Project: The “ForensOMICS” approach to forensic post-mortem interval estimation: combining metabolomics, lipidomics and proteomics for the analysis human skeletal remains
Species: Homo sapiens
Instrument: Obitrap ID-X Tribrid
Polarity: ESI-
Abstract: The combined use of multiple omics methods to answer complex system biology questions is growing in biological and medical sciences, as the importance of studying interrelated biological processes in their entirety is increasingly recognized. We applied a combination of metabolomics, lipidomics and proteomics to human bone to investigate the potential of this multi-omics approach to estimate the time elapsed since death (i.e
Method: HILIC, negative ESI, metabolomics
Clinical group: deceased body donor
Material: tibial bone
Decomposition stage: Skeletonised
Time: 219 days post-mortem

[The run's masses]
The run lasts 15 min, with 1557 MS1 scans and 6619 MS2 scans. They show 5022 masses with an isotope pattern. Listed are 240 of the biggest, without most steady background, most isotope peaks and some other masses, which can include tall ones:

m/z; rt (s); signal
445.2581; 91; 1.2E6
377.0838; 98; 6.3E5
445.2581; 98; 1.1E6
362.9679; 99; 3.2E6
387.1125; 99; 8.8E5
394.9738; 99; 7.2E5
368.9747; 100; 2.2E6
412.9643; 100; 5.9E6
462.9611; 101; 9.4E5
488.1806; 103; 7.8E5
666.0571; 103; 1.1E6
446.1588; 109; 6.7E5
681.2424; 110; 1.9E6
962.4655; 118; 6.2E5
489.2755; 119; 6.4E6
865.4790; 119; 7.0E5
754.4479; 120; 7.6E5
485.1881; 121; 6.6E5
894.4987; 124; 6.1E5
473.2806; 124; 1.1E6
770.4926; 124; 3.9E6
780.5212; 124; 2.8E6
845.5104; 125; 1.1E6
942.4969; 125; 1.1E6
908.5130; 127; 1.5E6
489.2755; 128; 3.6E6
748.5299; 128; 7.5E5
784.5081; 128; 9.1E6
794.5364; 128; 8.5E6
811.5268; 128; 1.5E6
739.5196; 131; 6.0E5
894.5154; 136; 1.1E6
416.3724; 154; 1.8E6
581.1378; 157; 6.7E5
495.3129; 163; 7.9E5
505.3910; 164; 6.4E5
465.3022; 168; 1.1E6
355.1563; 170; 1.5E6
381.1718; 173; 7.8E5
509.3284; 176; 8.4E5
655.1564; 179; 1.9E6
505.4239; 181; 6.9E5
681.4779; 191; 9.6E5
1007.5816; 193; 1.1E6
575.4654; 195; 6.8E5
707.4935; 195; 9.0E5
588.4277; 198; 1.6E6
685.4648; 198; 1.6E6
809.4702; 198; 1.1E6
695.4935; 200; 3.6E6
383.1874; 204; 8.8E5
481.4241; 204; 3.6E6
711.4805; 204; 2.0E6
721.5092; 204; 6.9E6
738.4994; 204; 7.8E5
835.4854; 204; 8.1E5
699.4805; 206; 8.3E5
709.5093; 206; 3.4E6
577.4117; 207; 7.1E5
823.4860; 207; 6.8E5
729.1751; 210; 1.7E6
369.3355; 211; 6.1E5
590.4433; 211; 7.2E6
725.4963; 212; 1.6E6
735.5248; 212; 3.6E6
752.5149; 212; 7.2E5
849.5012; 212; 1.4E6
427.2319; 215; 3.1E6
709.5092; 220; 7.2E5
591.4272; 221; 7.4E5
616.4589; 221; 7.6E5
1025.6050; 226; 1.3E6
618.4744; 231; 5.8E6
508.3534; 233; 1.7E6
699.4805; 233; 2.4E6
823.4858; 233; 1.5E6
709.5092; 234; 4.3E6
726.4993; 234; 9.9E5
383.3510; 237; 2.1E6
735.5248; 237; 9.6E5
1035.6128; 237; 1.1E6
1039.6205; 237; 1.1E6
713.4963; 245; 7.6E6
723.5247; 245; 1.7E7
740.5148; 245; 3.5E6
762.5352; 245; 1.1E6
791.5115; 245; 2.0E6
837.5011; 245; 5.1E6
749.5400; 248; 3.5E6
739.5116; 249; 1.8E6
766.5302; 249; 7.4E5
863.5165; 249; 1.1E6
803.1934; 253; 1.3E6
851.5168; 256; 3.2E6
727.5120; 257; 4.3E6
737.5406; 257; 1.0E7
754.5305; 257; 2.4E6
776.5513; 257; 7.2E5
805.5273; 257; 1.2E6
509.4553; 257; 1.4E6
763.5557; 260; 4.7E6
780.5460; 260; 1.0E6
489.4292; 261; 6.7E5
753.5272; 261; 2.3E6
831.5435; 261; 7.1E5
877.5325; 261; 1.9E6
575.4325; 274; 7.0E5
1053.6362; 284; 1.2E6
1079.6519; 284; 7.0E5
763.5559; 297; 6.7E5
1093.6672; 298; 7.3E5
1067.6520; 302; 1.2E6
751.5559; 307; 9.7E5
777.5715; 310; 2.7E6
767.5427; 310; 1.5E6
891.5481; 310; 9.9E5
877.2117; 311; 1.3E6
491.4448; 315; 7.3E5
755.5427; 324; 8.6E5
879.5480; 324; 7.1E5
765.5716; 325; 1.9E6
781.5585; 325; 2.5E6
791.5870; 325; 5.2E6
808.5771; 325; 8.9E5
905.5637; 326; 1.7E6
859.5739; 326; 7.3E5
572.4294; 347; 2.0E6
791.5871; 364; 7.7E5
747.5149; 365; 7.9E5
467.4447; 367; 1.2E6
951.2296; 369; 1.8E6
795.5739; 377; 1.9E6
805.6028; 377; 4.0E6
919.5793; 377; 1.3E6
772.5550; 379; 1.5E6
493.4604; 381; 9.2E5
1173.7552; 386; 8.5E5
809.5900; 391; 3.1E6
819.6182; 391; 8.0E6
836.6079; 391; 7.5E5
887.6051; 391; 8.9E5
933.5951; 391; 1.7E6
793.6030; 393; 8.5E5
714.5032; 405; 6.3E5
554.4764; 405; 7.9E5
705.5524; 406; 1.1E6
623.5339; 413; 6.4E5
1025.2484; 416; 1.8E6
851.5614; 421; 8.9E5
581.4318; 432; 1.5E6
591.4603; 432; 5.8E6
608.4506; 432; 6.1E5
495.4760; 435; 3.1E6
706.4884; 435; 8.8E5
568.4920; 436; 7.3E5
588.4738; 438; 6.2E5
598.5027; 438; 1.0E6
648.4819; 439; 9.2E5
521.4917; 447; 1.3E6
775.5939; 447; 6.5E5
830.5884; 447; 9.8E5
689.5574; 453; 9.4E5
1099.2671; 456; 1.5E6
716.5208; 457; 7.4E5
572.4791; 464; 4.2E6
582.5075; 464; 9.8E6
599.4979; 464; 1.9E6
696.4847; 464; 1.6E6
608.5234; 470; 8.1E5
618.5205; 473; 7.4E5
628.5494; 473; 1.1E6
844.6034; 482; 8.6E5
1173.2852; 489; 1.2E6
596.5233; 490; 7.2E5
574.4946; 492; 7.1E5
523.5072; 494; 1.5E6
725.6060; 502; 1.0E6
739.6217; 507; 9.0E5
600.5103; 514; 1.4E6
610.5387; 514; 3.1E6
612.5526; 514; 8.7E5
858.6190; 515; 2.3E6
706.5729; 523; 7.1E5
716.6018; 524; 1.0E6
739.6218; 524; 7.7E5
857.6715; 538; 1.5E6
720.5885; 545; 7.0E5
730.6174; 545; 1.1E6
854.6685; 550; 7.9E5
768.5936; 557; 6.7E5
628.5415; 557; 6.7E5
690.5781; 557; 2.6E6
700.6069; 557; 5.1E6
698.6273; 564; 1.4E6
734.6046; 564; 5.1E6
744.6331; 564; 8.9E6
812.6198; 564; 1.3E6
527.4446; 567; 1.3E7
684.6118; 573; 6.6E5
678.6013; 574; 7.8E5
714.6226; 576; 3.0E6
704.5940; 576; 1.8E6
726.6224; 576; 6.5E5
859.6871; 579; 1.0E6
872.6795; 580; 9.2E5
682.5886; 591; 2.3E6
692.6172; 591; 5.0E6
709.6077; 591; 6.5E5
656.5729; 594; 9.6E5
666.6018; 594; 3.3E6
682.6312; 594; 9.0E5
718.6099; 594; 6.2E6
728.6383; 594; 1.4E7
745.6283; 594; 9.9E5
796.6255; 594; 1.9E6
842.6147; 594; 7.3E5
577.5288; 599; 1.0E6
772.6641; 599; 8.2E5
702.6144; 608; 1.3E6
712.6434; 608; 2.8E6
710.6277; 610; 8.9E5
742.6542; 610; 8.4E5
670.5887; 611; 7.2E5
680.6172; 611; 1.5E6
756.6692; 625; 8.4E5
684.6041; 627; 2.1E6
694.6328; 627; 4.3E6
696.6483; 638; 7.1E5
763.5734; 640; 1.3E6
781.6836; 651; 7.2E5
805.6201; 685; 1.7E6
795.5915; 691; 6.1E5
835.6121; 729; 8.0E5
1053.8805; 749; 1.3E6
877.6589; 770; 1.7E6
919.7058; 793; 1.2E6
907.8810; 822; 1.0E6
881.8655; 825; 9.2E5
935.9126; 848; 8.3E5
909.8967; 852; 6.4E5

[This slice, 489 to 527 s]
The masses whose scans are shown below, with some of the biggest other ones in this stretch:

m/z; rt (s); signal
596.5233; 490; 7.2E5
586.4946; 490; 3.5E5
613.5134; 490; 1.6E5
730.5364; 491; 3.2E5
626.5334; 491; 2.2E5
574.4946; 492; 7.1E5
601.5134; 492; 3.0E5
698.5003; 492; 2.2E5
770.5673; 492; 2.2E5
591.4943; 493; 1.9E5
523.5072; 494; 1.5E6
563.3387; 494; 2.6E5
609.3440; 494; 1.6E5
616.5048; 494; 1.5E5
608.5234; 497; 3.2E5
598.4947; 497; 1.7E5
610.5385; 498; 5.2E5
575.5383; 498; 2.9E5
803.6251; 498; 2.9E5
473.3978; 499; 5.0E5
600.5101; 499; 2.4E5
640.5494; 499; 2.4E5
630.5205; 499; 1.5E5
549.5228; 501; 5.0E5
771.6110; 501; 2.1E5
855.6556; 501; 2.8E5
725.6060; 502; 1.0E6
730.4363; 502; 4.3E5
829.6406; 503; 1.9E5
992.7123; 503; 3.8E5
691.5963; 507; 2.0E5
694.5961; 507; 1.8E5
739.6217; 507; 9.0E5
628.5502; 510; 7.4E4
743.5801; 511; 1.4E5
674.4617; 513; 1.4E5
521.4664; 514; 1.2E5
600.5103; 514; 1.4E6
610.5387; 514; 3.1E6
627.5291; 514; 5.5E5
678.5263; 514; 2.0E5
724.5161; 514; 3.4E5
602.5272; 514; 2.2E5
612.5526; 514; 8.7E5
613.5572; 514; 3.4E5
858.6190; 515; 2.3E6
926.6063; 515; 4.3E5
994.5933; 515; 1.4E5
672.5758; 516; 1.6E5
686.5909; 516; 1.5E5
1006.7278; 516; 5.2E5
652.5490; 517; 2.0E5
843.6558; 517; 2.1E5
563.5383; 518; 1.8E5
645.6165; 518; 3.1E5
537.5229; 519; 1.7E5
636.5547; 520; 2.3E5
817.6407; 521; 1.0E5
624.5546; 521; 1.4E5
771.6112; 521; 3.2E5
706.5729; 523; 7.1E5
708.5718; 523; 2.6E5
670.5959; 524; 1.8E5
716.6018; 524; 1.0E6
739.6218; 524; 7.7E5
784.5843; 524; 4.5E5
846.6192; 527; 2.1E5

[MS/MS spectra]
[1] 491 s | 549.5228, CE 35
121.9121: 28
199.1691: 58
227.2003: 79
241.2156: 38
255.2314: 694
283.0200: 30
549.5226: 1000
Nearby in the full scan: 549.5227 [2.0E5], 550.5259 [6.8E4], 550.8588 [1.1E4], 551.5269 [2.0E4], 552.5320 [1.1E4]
Ion C36H69O3-, likely [M-H]- of C36H70O3; structure open.
Candidates for C36H70O3 [M-H]-, with the chance of each: hexadecanoyl icosanoate, CCCCCCCCCCCCCCCCCCCC(=O)OC(=O)CCCCCCCCCCCCCCC, p=0.06; CCCCCCCCCCCCCCCCCCCCCCCC(=O)OC(=O)CCCCCCCCCCC (in silico), p=0.04; something else, p=0.90
Peak assignments: 549.5226 = C36H69O3- precursor; 255.2314 = C16H31O2-; 241.2156 = C15H29O2-; 227.2003 = C14H27O2-; 199.1691 = C12H23O2-

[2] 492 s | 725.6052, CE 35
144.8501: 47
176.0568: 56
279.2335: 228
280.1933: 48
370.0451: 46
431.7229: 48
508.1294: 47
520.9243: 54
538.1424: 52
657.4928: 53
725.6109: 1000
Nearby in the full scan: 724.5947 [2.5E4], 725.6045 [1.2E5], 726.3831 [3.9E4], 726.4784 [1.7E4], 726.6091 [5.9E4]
Ion formula probably C47H81O5-. This scan alone may not settle the call.

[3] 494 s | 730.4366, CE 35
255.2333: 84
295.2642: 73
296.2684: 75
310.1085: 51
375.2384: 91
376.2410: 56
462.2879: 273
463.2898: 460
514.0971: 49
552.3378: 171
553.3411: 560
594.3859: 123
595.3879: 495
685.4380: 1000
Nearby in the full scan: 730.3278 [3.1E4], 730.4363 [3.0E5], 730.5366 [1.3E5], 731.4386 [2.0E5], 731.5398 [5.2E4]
Formula candidates: C37H64NO13- 0.23.

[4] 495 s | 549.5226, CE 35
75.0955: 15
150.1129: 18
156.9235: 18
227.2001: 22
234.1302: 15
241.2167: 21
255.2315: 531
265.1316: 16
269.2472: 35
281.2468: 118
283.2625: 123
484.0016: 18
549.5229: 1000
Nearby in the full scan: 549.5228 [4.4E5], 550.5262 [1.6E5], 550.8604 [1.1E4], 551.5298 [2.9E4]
Ion C36H69O3-, likely [M-H]- of C36H70O3; structure open.
Candidates for C36H70O3 [M-H]-, with the chance of each: 18-hydroxyoctadecyl (Z)-octadec-9-enoate, CCCCCCCCC=CCCCCCCCC(=O)OCCCCCCCCCCCCCCCCCCO, p=0.08; [(Z,12R)-12-hydroxyoctadec-9-enyl] octadecanoate, CCCCCCCCCCCCCCCCCC(=O)OCCCCCCCCC=CCC(O)CCCCCC, p=0.08; hexadecanoyl icosanoate, CCCCCCCCCCCCCCCCCCCC(=O)OC(=O)CCCCCCCCCCCCCCC, p=0.05; octadecanoyl octadecanoate, CCCCCCCCCCCCCCCCCC(=O)OC(=O)CCCCCCCCCCCCCCCCC, p=0.04; something else, p=0.75
Peak assignments: 549.5229 = C36H69O3- precursor; 283.2625 = C18H35O2-; 281.2468 = C18H33O2-; 269.2472 = C17H33O2-; 255.2315 = C16H31O2-; 227.2001 = C14H27O2-

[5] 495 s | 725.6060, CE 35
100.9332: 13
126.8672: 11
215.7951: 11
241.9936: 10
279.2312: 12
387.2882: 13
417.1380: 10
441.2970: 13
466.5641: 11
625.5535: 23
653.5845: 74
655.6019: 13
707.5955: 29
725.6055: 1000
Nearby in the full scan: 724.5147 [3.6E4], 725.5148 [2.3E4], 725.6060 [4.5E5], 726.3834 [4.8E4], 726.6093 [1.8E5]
Ion formula probably C47H81O5-.
Peak assignments: 725.6055 = C47H81O5- precursor; 707.5955 = C47H79O4- loss of H2O; 655.6019 = C44H79O3- loss of C3H2O2; 653.5845 = C44H77O3- loss of C3H4O2; 625.5535 = C42H73O3- loss of C5H8O2; 441.2970 = C28H41O4-; 387.2882 = C25H39O3-; 279.2312 = C18H31O2-

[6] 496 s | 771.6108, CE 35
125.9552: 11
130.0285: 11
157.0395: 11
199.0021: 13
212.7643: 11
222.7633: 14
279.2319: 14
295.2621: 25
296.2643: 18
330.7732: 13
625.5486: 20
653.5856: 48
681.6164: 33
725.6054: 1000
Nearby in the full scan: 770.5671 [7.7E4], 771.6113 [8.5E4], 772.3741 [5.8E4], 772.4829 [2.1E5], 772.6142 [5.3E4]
Ion formula probably C48H83O7-. This ion alone may not settle the call.
Peak assignments: 725.6054 = C47H81O5- loss of CH2O2; 653.5856 = C44H77O3- loss of C4H6O4

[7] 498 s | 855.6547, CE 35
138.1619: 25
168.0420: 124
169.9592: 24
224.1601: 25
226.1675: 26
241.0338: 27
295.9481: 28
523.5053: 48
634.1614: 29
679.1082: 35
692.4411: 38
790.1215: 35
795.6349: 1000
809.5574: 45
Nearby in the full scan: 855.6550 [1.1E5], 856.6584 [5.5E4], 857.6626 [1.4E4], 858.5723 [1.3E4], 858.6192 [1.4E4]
Lipid: SM 42:3;O2 (C47H91N2O6P, [M+HCOO]-). Only the total of carbons and double bonds is known.
Peak assignments: 795.6349 = C46H88N2O6P- loss of C2H4O2; 523.5053 = C34H67O3-; 168.0420 = C4H11NO4P-

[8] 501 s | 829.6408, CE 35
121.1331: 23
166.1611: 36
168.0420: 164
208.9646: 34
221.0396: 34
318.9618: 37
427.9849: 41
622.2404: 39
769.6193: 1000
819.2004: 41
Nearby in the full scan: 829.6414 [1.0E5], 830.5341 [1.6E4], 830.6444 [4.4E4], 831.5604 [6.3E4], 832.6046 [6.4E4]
Fragments are those of a sphingomyelin. Mass fits SM 40:2;O2, C45H89N2O6P, as [M+HCOO]-.
Peak assignments: 769.6193 = C44H86N2O6P- loss of C2H4O2; 168.0420 = C4H11NO4P-

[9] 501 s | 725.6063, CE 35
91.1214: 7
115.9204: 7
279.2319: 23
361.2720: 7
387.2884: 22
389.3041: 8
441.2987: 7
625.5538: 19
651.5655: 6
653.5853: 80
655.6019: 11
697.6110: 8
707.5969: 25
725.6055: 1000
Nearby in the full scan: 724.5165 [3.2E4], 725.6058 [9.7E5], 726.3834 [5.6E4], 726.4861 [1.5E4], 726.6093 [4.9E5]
Formula candidates: C47H81O5- 0.67; C42H81N2O7- 0.29. Top candidate: [M-H]- of C47H82O5. Under C47H81O5-: peaks explained: 707.5969 C47H79O4-, 697.6110 C46H81O4-, 655.6019 C44H79O3-, 653.5853 C44H77O3-, 651.5655 C44H75O3-, 625.5538 C42H73O3-, 441.2987 C28H41O4-, 389.3041 C25H41O3-, 387.2884 C25H39O3-, 361.2720 C23H37O3-, 279.2319 C18H31O2-. Losses from the precursor: H2O to 707.5969, CO to 697.6110.

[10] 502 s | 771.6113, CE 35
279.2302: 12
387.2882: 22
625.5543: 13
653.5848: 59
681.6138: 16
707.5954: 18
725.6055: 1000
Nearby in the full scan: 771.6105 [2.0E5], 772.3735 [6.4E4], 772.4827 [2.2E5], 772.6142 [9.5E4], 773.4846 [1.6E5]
Ion formula probably C48H83O7-. This ion alone may not settle the call.
Peak assignments: 725.6055 = C47H81O5- loss of CH2O2; 653.5848 = C44H77O3- loss of C4H6O4

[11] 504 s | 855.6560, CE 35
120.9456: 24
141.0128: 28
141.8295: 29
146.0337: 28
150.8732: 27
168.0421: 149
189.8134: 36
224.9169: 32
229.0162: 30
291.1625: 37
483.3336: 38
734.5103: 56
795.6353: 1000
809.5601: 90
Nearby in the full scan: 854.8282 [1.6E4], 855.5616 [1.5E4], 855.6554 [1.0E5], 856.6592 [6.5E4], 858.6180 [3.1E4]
Lipid: SM 42:3;O2 (C47H91N2O6P, [M+HCOO]-). Sum composition; the individual chains are not resolved.
Peak assignments: 795.6353 = C46H88N2O6P- loss of C2H4O2; 168.0421 = C4H11NO4P-

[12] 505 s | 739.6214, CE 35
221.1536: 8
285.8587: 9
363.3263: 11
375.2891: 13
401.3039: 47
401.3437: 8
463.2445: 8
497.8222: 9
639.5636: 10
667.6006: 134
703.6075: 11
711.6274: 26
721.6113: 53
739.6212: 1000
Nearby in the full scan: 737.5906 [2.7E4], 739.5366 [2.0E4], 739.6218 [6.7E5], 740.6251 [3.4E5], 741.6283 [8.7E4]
Ion formula probably C48H83O5-.
Peak assignments: 739.6212 = C48H83O5- precursor; 721.6113 = C48H81O4- loss of H2O; 711.6274 = C47H83O4- loss of CO; 703.6075 = C48H79O3- loss of 2 H2O; 667.6006 = C45H79O3- loss of C3H4O2; 639.5636 = C43H75O3- loss of C5H8O2; 401.3437 = C27H45O2-; 401.3039 = C26H41O3-; 375.2891 = C24H39O3-; 363.3263 = C24H43O2-; 221.1536 = C14H21O2-

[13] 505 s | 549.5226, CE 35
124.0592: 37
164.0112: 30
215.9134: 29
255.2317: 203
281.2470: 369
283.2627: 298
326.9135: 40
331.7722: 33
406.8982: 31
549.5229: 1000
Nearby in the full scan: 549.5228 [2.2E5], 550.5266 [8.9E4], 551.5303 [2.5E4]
Ion C36H69O3-, likely [M-H]- of C36H70O3; structure open.
Candidates for C36H70O3 [M-H]-, with the chance of each: 18-hydroxyoctadecyl (Z)-octadec-9-enoate, CCCCCCCCC=CCCCCCCCC(=O)OCCCCCCCCCCCCCCCCCCO, p=0.08; [(Z,12R)-12-hydroxyoctadec-9-enyl] octadecanoate, CCCCCCCCCCCCCCCCCC(=O)OCCCCCCCCC=CCC(O)CCCCCC, p=0.08; hexadecanoyl icosanoate, CCCCCCCCCCCCCCCCCCCC(=O)OC(=O)CCCCCCCCCCCCCCC, p=0.05; octadecanoyl octadecanoate, CCCCCCCCCCCCCCCCCC(=O)OC(=O)CCCCCCCCCCCCCCCCC, p=0.04; something else, p=0.75
Peak assignments: 549.5229 = C36H69O3- precursor; 283.2627 = C18H35O2-; 281.2470 = C18H33O2-; 255.2317 = C16H31O2-

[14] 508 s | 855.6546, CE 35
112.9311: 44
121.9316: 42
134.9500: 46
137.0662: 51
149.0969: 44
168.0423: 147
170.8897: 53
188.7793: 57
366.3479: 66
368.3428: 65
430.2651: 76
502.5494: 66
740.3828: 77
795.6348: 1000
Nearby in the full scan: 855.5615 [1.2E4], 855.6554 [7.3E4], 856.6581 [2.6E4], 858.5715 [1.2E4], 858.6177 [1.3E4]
Level 3: SM 42:3;O2 | C47H91N2O6P | [M+HCOO]-. Only the total of carbons and double bonds is known.
Peak assignments: 795.6348 = C46H88N2O6P- loss of C2H4O2; 168.0423 = C4H11NO4P-; 149.0969 = C10H13O-

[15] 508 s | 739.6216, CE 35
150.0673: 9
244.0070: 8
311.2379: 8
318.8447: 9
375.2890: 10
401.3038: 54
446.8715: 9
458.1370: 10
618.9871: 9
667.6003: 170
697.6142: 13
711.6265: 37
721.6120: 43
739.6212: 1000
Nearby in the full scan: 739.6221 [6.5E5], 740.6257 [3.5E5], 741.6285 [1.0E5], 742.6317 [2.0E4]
Ion formula probably C48H83O5-.
Peak assignments: 739.6212 = C48H83O5- precursor; 721.6120 = C48H81O4- loss of H2O; 711.6265 = C47H83O4- loss of CO; 697.6142 = C46H81O4- loss of C2H2O; 667.6003 = C45H79O3- loss of C3H4O2; 401.3038 = C26H41O3-; 375.2890 = C24H39O3-; 311.2379 = C22H31O-

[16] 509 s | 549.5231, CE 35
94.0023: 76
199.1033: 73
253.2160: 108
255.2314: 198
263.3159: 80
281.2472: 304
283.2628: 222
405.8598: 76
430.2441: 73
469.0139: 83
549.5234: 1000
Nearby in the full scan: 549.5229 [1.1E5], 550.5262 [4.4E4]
Ion C36H69O3-, likely [M-H]- of C36H70O3; structure open.
Candidates for C36H70O3 [M-H]-, with the chance of each: 18-hydroxyoctadecyl (Z)-octadec-9-enoate, CCCCCCCCC=CCCCCCCCC(=O)OCCCCCCCCCCCCCCCCCCO, p=0.07; [(Z,12R)-12-hydroxyoctadec-9-enyl] octadecanoate, CCCCCCCCCCCCCCCCCC(=O)OCCCCCCCCC=CCC(O)CCCCCC, p=0.07; hexadecanoyl icosanoate, CCCCCCCCCCCCCCCCCCCC(=O)OC(=O)CCCCCCCCCCCCCCC, p=0.05; octadecanoyl octadecanoate, CCCCCCCCCCCCCCCCCC(=O)OC(=O)CCCCCCCCCCCCCCCCC, p=0.04; something else, p=0.77
Peak assignments: 549.5234 = C36H69O3- precursor; 283.2628 = C18H35O2-; 281.2472 = C18H33O2-; 255.2314 = C16H31O2-; 253.2160 = C16H29O2-

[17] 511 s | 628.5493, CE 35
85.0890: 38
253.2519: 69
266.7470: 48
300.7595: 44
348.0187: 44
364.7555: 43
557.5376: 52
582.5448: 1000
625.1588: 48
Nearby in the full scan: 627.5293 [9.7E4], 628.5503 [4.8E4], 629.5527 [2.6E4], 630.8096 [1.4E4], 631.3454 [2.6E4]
Ion formula probably C37H74NO6-. Class: Sphingolipids.
Peak assignments: 582.5448 = C36H72NO4- loss of CH2O2; 253.2519 = C17H33O-

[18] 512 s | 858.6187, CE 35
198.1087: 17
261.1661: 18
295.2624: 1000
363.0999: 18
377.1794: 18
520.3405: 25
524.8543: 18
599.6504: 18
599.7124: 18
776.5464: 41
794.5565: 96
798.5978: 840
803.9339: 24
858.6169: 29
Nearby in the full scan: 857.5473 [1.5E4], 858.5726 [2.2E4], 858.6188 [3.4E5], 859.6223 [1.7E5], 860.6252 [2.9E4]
The fragments point to phosphatidylcholine: PC 19:1_19:1, C46H88NO8P, [M+HCOO]-.
Peak assignments: 858.6169 = C47H89NO10P- precursor; 798.5978 = C45H85NO8P- loss of C2H4O2; 776.5464 = C41H79NO10P- loss of C6H10; 295.2624 = C19H35O2-

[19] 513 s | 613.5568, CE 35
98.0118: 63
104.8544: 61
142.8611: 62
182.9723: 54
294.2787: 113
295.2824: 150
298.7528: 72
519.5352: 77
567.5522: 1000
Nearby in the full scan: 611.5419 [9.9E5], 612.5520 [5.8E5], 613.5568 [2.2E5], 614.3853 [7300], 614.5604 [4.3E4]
Likely inorganic or metal-containing ion.

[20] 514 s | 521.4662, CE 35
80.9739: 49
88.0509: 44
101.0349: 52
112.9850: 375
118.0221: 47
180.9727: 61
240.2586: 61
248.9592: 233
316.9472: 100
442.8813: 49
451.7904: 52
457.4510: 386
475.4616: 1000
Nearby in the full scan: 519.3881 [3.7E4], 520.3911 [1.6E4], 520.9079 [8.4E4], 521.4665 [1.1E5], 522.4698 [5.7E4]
Losses from the precursor: CH2O2 to 475.4616, CH2O2 + H2O to 457.4510.

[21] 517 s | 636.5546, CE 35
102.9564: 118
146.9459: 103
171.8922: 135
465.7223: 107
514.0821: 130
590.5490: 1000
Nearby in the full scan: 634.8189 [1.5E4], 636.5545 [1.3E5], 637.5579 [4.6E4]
Ion formula probably C39H74NO5-.
Peak assignments: 590.5490 = C38H72NO3- loss of CH2O2

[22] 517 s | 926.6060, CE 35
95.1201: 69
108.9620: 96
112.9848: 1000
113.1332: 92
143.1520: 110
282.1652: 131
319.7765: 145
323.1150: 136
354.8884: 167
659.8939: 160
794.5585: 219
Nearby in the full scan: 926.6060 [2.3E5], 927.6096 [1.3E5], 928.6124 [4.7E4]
Comes out with scan 18, and the two masses fit one molecule, C46H88NO8P, as [M+HCOO]- there and [M+HCOO+HCOONa]- here. The ion is then C48H90NNaO12P-.
Peak assignments: 282.1652 = C13H25NNaO4-; 113.1332 = C8H17-; 112.9848 = C2H2NaO4-

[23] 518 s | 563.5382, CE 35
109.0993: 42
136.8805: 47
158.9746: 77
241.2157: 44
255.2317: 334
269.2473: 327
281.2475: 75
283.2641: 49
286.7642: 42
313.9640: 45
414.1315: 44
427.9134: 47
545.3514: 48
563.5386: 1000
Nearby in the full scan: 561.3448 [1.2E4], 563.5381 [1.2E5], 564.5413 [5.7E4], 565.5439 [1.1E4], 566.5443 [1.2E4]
Formula candidates: C37H71O3- 0.68. Top candidate: [M-H]- of C37H72O3. Under C37H71O3-: fragments: 283.2641 C18H35O2-, 281.2475 C18H33O2-, 269.2473 C17H33O2-, 255.2317 C16H31O2-, 241.2157 C15H29O2-.

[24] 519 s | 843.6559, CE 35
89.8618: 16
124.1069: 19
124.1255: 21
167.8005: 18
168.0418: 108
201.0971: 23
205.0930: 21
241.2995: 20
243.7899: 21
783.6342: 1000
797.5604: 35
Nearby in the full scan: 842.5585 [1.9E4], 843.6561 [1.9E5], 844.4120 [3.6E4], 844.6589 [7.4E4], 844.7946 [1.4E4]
Lipid: SM 41:2;O2 (C46H91N2O6P, [M+HCOO]-). Only the total of carbons and double bonds is known.
Peak assignments: 783.6342 = C45H88N2O6P- loss of C2H4O2; 168.0418 = C4H11NO4P-

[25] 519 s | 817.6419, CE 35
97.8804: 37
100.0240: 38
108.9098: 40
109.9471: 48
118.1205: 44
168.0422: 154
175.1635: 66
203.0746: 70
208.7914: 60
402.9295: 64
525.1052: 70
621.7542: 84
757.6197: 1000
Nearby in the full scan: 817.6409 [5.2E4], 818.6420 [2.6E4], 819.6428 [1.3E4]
Fragments are those of a sphingomyelin. Mass fits SM 39:1;O2, C44H89N2O6P, as [M+HCOO]-.
Peak assignments: 757.6197 = C43H86N2O6P- loss of C2H4O2; 168.0422 = C4H11NO4P-

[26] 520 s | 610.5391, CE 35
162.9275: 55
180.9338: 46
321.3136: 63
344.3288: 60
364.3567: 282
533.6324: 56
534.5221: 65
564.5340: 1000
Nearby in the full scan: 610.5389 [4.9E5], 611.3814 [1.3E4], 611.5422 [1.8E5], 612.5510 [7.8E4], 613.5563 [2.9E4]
Ion formula C37H72NO5-; adduct and structure open. Class: Sphingolipids.
Peak assignments: 564.5340 = C36H70NO3- loss of CH2O2; 534.5221 = C35H68NO2- loss of C2H4O3; 364.3567 = C24H46NO-; 321.3136 = C22H41O-

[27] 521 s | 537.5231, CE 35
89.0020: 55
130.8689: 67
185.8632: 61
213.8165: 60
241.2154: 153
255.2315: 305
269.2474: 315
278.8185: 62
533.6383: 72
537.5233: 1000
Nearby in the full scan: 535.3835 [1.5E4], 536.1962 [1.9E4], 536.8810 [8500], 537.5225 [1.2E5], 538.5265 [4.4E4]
Formula candidates: C35H69O3- 0.83. Top candidate: [M-H]- of C35H70O3. Under C35H69O3-: assigned product ions: 269.2474 C17H33O2-, 255.2315 C16H31O2-, 241.2154 C15H29O2-.

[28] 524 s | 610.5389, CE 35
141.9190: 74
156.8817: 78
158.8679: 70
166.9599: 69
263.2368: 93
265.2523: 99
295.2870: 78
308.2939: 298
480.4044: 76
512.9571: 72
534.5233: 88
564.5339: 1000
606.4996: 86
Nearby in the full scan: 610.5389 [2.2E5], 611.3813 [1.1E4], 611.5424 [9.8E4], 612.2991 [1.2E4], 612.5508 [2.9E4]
Ion formula C37H72NO5-; adduct and structure open. Class: Sphingolipids.
Peak assignments: 564.5339 = C36H70NO3- loss of CH2O2; 534.5233 = C35H68NO2- loss of C2H4O3; 480.4044 = C29H54NO4- loss of C8H18O; 308.2939 = C20H38NO-; 265.2523 = C18H33O-; 263.2368 = C18H31O-

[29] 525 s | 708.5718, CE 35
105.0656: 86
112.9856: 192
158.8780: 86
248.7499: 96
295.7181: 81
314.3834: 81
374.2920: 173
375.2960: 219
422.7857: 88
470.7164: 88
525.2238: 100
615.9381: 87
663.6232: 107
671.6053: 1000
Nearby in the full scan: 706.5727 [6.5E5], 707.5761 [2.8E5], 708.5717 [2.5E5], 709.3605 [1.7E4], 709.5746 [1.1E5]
Ion formula probably C42H78NO7-. This ion alone may not settle the call. Some main peaks are unassigned, so the spectrum may be mixed.

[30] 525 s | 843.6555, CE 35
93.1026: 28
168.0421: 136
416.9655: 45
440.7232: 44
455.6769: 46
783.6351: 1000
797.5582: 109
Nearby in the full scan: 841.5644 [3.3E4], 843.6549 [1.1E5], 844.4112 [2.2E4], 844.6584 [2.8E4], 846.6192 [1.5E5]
Lipid: SM 41:2;O2 (C46H91N2O6P, [M+HCOO]-).
Peak assignments: 783.6351 = C45H88N2O6P- loss of C2H4O2; 168.0421 = C4H11NO4P-

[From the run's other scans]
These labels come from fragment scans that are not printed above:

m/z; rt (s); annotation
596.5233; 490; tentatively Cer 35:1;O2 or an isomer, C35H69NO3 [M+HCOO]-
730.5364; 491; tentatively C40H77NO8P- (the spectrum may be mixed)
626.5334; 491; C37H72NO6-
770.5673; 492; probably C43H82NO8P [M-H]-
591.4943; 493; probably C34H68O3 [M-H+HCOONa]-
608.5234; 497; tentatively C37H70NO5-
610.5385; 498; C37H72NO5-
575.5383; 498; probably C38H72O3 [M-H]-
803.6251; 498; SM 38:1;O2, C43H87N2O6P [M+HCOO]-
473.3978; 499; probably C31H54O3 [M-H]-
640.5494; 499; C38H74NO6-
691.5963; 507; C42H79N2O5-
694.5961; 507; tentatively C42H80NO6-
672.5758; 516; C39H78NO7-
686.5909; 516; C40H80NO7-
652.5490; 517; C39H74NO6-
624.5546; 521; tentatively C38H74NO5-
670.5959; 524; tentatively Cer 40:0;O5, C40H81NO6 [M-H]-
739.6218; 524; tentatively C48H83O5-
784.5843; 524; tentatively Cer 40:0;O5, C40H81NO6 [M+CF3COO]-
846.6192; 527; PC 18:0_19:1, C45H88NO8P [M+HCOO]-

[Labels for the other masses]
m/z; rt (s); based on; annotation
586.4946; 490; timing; probably [M+Cl]- of the molecule that gives 596.5233 (tentatively Cer 35:1;O2 or an isomer)
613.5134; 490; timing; probably [M+NO3]- of the molecule that gives 596.5233 (tentatively Cer 35:1;O2 or an isomer)
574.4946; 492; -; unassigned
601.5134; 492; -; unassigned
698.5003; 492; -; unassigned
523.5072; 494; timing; probably [M-H]- of the molecule that gives 591.4943 (C34H68O3)
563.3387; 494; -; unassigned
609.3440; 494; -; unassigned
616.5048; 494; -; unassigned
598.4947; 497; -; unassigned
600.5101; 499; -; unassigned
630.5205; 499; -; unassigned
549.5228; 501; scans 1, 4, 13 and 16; probably C36H70O3 [M-H]-
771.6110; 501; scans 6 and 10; tentatively C48H83O7-
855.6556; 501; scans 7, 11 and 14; SM 42:3;O2, C47H91N2O6P [M+HCOO]-
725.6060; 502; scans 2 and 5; tentatively C47H81O5-
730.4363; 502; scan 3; unassigned
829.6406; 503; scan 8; SM 40:2;O2, C45H89N2O6P [M+HCOO]-
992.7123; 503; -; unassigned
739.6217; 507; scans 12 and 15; tentatively C48H83O5-
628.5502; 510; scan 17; tentatively C37H74NO6-
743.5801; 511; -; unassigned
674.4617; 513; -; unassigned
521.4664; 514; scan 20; unassigned
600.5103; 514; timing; probably [M+Cl]- of the molecule that gives 610.5387 (C36H71NO3)
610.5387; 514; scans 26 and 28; C37H72NO5-, which with 600.5103, 627.5291 and 678.5263 fits [M+HCOO]- of C36H71NO3
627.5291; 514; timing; probably [M+NO3]- of the molecule that gives 610.5387 (C36H71NO3)
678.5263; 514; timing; probably [M+HCOO+HCOONa]- of the molecule that gives 610.5387 (C36H71NO3)
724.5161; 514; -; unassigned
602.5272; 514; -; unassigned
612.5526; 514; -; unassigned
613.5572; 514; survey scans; probably an isotope peak of 612.5526
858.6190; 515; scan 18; PC 19:1_19:1, C46H88NO8P [M+HCOO]-
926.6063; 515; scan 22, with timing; probably [M+HCOO+HCOONa]- of the molecule that gives 858.6190 (PC 19:1_19:1)
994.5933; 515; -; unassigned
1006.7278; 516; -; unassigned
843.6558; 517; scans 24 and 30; SM 41:2;O2, C46H91N2O6P [M+HCOO]-
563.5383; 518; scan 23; unassigned
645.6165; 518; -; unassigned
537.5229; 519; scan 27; unassigned
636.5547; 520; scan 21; tentatively C39H74NO5-
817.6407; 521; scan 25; SM 39:1;O2, C44H89N2O6P [M+HCOO]-
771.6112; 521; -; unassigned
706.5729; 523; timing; probably [M+Cl]- of the molecule that gives 670.5959 (tentatively Cer 40:0;O5)
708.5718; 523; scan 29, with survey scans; probably an isotope peak of 706.5729, and not the ion that its scan alone suggests
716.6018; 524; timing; probably [M+HCOO]- of the molecule that gives 670.5959 (tentatively Cer 40:0;O5)

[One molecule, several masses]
- At 490 s, 3 masses probably come from one molecule, tentatively Cer 35:1;O2 or an isomer (C35H69NO3): 596.5233 [M+HCOO]-, 586.4946 [M+Cl]- and 613.5134 [M+NO3]-.
- At 493 s, 2 masses probably come from one molecule, C34H68O3: 591.4943 [M-H+HCOONa]- and 523.5072 [M-H]-.
- At 514 s, 4 masses probably come from one molecule, C36H71NO3: 610.5387 [M+HCOO]-, 600.5103 [M+Cl]-, 627.5291 [M+NO3]- and 678.5263 [M+HCOO+HCOONa]-.
- At 515 s, 2 masses probably come from one molecule, PC 19:1_19:1 (C46H88NO8P): 858.6190 [M+HCOO]- and 926.6063 [M+HCOO+HCOONa]-.
- At 524 s, 3 masses probably come from one molecule, tentatively Cer 40:0;O5 (C40H81NO6): 670.5959 [M-H]-, 716.6018 [M+HCOO]- and 706.5729 [M+Cl]-.